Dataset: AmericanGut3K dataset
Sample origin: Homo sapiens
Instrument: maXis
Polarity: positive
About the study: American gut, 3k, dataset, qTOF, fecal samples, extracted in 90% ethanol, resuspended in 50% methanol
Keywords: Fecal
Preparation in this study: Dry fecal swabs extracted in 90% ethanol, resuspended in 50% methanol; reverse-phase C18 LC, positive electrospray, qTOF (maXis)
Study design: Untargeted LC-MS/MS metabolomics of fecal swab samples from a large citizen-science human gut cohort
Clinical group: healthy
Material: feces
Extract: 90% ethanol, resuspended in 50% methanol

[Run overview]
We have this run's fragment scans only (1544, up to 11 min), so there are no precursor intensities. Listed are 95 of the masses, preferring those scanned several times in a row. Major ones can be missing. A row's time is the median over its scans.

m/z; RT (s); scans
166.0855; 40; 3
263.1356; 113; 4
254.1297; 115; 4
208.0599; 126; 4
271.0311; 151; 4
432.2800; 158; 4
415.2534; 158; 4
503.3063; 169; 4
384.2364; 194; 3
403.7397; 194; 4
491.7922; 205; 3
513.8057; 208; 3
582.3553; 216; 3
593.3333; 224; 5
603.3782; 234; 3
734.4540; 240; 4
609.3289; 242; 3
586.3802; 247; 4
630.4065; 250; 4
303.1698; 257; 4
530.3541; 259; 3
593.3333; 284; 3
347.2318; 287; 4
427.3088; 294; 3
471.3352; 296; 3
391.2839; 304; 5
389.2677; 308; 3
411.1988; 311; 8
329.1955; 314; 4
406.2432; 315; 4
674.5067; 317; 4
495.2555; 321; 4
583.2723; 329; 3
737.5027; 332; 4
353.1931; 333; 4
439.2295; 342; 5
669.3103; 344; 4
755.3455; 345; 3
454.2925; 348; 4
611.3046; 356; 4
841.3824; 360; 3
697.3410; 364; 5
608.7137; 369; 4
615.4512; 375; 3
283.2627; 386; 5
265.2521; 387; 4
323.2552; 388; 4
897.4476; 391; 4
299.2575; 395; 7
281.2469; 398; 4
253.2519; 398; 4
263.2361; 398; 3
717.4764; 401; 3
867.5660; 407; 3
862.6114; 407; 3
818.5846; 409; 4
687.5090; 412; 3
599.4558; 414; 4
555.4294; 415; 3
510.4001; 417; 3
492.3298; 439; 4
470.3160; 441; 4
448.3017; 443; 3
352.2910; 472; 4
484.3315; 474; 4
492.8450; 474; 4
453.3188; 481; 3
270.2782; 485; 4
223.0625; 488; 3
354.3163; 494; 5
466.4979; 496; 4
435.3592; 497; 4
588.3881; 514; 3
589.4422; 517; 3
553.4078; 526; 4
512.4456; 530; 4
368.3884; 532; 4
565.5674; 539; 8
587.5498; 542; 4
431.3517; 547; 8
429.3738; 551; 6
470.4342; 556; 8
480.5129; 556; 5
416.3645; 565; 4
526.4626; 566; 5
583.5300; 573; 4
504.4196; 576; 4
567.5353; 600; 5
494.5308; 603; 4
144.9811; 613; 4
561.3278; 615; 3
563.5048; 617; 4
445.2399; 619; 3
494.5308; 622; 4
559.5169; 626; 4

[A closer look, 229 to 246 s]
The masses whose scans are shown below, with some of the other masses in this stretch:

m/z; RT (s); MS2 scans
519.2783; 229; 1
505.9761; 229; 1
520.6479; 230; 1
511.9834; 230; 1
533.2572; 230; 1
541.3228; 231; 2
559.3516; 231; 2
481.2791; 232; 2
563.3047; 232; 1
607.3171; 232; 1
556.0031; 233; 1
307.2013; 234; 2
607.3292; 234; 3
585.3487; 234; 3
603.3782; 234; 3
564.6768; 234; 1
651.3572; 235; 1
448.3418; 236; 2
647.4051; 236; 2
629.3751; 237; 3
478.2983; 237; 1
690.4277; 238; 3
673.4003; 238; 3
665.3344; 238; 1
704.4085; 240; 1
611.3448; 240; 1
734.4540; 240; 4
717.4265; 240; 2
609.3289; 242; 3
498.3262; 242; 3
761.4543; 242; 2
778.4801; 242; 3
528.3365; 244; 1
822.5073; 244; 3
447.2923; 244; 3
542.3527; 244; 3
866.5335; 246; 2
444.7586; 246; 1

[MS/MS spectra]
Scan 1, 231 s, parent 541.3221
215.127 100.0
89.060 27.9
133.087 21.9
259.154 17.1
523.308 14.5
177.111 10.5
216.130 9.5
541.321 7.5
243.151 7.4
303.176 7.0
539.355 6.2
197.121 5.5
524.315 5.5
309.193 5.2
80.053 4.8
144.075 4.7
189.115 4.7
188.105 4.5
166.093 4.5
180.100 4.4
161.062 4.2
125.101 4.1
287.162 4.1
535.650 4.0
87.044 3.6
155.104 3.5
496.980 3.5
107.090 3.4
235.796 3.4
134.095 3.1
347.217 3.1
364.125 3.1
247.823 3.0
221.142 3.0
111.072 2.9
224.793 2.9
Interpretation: C25H49O12+; most likely C25H48O12 as [M+H]+. No structure assigned. This scan alone may not settle the call.
Ranked candidates for C25H48O12 [M+H]+:
- 15% O=C(O)CCCCCCCC(=O)OCCOCCOCCOCCOCCOCCOCCOCCO (in silico)
- 85% other

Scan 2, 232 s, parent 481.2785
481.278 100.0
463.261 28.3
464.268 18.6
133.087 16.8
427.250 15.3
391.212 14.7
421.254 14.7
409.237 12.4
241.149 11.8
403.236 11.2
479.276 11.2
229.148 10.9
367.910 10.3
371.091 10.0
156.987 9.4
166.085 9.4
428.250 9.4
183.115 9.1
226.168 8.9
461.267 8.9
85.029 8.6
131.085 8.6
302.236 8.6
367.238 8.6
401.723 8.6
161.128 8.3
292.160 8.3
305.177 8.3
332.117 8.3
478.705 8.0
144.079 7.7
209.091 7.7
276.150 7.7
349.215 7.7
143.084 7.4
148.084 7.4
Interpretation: Ion formula probably C26H41O8+. This scan alone may not settle the call.

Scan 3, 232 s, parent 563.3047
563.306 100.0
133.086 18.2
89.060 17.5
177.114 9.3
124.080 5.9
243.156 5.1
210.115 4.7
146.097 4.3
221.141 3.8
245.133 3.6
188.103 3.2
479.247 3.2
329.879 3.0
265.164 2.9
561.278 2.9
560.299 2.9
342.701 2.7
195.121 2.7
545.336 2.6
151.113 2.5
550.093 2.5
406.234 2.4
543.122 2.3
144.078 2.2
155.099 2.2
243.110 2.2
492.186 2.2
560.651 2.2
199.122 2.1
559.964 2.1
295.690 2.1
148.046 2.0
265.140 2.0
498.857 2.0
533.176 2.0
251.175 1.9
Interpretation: Elutes with scan 1, and the two masses fit one molecule, C25H48O12, as [M+H]+ there and [M+Na]+ here. Going by this scan only: Ion formula probably C27H47O12+. This scan alone may not settle the call.

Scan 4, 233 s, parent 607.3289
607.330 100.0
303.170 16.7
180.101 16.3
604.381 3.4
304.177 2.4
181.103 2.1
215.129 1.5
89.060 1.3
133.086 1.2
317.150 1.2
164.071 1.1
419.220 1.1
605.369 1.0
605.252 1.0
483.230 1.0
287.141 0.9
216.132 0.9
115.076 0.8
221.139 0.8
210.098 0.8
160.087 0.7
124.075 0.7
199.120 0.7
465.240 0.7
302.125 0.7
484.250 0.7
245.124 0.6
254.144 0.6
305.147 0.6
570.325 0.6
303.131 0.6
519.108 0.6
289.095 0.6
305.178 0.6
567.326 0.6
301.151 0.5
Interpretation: Ion formula probably C29H51O13+. This scan alone may not settle the call.

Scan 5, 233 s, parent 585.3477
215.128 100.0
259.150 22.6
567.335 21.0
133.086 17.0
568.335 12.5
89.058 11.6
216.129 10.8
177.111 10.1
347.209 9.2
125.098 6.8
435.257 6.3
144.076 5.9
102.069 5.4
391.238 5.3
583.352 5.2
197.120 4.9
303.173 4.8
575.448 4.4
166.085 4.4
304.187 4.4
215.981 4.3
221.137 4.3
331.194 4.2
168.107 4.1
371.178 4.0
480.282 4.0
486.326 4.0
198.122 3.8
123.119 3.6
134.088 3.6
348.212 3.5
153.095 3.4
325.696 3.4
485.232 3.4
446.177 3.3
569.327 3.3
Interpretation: Precursor loses H2O to 567.335. C27H53O13+; most likely C27H52O13 as [M+H]+. No structure assigned. This scan alone may not settle the call.
Ranked candidates for C27H52O13 [M+H]+:
- 35% C#CCOCCOCCOCCOCCOCCOCCOCCOCCOCCOCCOCCOCCO
- 65% other

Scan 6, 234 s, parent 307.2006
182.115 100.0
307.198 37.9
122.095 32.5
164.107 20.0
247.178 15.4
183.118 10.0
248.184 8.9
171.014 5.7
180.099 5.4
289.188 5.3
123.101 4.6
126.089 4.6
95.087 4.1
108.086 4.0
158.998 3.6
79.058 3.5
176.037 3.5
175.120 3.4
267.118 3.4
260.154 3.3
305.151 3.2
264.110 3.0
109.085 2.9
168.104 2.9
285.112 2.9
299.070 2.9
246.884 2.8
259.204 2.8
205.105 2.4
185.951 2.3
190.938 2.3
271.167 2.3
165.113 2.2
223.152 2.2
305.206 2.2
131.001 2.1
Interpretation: Precursor loses C2H4O2 to 247.178. Ion formula probably C17H27N2O3+. This scan alone may not settle the call.

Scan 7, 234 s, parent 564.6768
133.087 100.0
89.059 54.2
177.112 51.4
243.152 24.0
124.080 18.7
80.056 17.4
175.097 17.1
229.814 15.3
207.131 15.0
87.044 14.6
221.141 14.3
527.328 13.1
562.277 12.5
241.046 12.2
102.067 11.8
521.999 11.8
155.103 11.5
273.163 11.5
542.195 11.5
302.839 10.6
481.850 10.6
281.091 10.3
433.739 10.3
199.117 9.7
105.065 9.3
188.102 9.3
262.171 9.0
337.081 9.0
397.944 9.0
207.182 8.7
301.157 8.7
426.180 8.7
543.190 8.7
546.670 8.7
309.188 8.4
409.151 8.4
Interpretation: Small ions: 133.087 C6H13O3+, 105.065 C3H9N2O2+, 89.059 C4H9O2+, 87.044 C4H7O2+. Possible markers: 133.087 (polyethylene glycol unit), 89.059 (polyethylene glycol unit).

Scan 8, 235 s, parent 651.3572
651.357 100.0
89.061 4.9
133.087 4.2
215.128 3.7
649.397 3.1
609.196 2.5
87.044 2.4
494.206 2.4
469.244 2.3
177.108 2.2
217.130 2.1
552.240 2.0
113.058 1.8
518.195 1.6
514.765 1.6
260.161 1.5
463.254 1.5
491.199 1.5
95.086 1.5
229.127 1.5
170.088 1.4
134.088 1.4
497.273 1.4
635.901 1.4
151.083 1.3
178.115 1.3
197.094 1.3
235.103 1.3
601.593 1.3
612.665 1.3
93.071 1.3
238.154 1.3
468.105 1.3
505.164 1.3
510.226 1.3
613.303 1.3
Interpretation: Ion formula probably C29H56NaO14+. Another ion of the same compound would help confirm this.

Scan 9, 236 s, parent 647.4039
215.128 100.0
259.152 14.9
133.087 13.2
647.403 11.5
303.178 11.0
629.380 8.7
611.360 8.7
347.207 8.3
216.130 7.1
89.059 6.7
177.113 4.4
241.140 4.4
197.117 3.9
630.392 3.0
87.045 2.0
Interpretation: Small ions: 133.087 C6H13O3+, 89.059 C4H9O2+.

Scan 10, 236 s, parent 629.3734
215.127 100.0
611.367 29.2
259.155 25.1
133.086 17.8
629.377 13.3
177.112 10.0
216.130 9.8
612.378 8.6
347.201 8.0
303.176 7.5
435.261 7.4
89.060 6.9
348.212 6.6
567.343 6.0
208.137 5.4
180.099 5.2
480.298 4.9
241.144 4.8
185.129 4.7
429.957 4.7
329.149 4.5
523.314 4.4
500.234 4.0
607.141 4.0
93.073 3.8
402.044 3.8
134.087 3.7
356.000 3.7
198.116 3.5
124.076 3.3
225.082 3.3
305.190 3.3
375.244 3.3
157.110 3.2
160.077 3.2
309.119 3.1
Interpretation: C29H57O14+; most likely C29H56O14 as [M+H]+. No structure assigned. This scan alone may not settle the call.
Ranked candidates for C29H56O14 [M+H]+:
- 35% C#CCOCCOCCOCCOCCOCCOCCOCCOCCOCCOCCOCCOCCOCCO
- 65% other

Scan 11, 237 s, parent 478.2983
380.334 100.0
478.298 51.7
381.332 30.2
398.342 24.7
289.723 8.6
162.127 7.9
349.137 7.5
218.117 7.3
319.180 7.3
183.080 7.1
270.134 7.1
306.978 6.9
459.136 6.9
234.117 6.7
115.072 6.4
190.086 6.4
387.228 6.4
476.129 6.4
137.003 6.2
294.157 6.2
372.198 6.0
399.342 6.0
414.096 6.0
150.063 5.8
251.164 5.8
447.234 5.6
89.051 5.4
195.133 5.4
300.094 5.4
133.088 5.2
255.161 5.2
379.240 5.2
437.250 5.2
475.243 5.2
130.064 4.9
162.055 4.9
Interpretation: Precursor loses SO3 to 398.342. Ion formula probably C27H44NO4S+.

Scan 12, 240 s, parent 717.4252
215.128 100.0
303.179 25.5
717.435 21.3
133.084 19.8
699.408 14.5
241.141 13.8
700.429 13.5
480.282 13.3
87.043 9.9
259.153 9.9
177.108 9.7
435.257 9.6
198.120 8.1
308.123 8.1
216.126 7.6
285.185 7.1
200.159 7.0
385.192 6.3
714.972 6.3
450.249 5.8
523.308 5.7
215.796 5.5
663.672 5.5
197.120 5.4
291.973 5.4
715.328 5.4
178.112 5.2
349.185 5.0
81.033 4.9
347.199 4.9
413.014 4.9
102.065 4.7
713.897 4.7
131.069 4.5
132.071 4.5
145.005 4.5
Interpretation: C33H65O16+; most likely C33H64O16 as [M+H]+. No structure assigned. This scan alone may not settle the call.
Ranked candidates for C33H64O16 [M+H]+:
- 7% O=C(O)CCCCCCCC(=O)OCCOCCOCCOCCOCCOCCOCCOCCOCCOCCOCCOCCO (in silico)
- 3% O=C(CCCCCCCC(=O)OCCOCCOCCOCCOCCOCCO)OCCOCCOCCOCCOCCOCCO (in silico)
- 90% other

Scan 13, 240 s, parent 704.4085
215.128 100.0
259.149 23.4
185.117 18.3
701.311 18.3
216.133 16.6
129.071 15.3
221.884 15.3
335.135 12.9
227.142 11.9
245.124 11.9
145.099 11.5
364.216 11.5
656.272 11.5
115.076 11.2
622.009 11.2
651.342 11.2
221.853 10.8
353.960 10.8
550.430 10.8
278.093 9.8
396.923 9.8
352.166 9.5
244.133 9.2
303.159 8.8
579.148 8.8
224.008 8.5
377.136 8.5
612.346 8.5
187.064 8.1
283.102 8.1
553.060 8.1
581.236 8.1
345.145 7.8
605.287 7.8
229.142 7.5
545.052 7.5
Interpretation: Ion formula probably C31H62NO16+. This spectrum alone may not be enough to confirm it.
Ranked candidates for C31H58O16 [M+NH4]+:
- 12% O=C(O)CCCCCCCC(=O)OCCOCCOCCOCCOCCOCCOCCOCCOCCOCCOCC(=O)O (in silico)
- 88% other

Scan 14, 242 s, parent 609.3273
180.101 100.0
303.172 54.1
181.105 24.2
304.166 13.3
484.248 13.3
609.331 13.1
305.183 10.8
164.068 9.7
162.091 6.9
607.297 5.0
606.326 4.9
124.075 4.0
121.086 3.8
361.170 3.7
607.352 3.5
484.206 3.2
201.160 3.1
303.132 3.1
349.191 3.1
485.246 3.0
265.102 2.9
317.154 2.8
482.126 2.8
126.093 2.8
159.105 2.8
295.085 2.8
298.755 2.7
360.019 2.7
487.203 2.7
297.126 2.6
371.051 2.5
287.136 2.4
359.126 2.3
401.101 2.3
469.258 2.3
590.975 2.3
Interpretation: Assigned ions: 484.248 C31H34NO4+, 304.166 C16H22N3O3+, 180.101 C10H14NO2+, 162.091 C10H12NO+. C33H45N4O7+; most likely C33H44N4O7 as [M+H]+. No structure assigned.

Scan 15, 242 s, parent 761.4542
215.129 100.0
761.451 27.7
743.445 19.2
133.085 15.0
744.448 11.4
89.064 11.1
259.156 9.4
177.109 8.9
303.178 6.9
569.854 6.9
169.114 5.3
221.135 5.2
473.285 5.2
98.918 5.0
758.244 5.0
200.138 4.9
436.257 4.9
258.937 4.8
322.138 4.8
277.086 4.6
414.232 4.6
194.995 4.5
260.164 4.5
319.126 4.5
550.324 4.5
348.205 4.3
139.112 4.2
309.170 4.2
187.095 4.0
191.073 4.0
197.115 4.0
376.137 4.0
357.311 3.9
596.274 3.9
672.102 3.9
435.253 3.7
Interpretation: Precursor loses H2O to 743.445. Composition C35H69O17+; not identified further. This scan alone may not settle the call.

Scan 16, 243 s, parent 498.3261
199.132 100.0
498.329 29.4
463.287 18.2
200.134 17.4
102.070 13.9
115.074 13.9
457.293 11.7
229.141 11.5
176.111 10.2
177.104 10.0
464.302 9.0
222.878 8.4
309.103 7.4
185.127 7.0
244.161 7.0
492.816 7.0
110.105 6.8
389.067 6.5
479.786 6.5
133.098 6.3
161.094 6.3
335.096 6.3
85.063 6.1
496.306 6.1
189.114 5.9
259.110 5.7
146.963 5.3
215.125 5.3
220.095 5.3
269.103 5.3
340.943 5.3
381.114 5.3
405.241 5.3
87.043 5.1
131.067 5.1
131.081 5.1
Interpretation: Precursor loses H2O + NH3 to 463.287. Ion formula probably C23H48NO10+. This scan alone may not settle the call.

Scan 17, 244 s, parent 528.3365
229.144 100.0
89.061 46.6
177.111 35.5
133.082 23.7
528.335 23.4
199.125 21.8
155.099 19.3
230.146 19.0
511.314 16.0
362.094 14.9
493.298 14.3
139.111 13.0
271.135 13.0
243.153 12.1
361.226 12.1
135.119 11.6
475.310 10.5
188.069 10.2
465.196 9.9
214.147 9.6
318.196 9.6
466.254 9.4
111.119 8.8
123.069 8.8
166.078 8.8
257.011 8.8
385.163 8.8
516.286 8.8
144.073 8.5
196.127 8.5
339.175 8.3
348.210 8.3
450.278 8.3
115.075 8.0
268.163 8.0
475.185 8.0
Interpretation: Precursor loses H2O + NH3 to 493.298. Ion formula probably C24H50NO11+. This scan alone may not settle the call.

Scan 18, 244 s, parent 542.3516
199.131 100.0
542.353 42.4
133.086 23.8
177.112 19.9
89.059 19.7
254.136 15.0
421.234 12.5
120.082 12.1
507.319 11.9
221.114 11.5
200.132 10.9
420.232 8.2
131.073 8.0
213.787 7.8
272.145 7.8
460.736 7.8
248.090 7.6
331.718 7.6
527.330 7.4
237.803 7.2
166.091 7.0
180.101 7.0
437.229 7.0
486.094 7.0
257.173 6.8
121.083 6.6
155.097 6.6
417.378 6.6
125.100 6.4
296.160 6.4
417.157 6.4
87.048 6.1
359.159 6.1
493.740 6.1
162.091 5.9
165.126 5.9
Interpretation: Ion formula probably C25H52NO11+. This scan alone may not settle the call.

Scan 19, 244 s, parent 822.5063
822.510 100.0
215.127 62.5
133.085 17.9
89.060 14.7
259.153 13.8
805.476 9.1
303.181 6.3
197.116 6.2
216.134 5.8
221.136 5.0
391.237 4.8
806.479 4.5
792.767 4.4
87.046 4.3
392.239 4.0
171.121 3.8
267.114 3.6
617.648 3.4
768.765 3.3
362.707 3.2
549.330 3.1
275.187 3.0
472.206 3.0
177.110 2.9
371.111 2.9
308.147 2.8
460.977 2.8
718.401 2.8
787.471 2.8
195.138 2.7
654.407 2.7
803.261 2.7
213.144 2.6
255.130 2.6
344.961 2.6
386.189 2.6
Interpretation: Precursor loses NH3 to 805.476. Small ions: 89.060 C4H9O2+. Possible markers: 89.060 (polyethylene glycol unit).

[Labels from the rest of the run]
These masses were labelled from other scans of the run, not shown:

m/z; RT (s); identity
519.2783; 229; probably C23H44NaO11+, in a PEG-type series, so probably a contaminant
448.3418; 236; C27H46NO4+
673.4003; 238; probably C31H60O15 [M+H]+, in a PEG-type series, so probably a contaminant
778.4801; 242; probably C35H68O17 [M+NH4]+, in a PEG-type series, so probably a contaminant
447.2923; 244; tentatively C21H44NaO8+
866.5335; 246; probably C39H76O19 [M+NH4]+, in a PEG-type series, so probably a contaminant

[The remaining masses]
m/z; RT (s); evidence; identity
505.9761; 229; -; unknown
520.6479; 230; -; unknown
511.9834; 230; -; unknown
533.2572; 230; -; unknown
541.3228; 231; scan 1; probably C25H48O12 [M+H]+, in a PEG-type series, so probably a contaminant
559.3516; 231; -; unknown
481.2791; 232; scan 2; tentatively C26H41O8+
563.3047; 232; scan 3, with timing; tentatively C27H47O12+, though it may just be [M+Na]+ of the molecule that gives 541.3228 (C25H48O12)
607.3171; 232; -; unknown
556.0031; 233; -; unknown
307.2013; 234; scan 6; tentatively C17H27N2O3+
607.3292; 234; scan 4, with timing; tentatively C29H51O13+, though it may just be [M+Na]+ of the molecule that gives 585.3487 (C27H52O13)
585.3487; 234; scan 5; probably C27H52O13 [M+H]+, in a PEG-type series, so probably a contaminant
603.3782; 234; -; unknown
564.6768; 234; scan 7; unknown
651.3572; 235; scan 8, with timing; probably [M+Na]+ of the molecule that gives 629.3751 (C29H56O14), in a PEG-type series, so probably a contaminant
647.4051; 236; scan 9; unknown
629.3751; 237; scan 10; probably C29H56O14 [M+H]+, in a PEG-type series, so probably a contaminant
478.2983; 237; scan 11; tentatively C27H44NO4S+
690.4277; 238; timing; probably [M+NH4]+ of the molecule that gives 673.4003 (C31H60O15), in a PEG-type series, so probably a contaminant
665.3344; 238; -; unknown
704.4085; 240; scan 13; tentatively C31H62NO16+
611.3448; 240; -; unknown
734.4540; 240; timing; probably [M+NH4]+ of the molecule that gives 717.4265 (C33H64O16), in a PEG-type series, so probably a contaminant
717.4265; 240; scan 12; probably C33H64O16 [M+H]+, in a PEG-type series, so probably a contaminant
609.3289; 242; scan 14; probably C33H44N4O7 [M+H]+
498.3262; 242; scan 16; tentatively C23H48NO10+, in a PEG-type series, so probably a contaminant
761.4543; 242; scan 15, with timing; probably [M+H]+ of the molecule that gives 778.4801 (C35H68O17), in a PEG-type series, so probably a contaminant
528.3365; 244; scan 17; tentatively C24H50NO11+
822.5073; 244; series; probably a PEG-type polymer or detergent, in a series with steps of C2H4O
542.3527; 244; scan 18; tentatively C25H52NO11+, in a PEG-type series, so probably a contaminant
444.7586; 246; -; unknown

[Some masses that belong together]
- At 237 s, 2 masses probably come from one molecule, C29H56O14, in a PEG-type series, so probably a contaminant: 629.3751 [M+H]+ and 651.3572 [M+Na]+.
- At 238 s, 2 masses probably come from one molecule, C31H60O15, in a PEG-type series, so probably a contaminant: 673.4003 [M+H]+ and 690.4277 [M+NH4]+.
- At 240 s, 2 masses probably come from one molecule, C33H64O16, in a PEG-type series, so probably a contaminant: 717.4265 [M+H]+ and 734.4540 [M+NH4]+.
- At 242 s, 2 masses probably come from one molecule, C35H68O17, in a PEG-type series, so probably a contaminant: 778.4801 [M+NH4]+ and 761.4543 [M+H]+.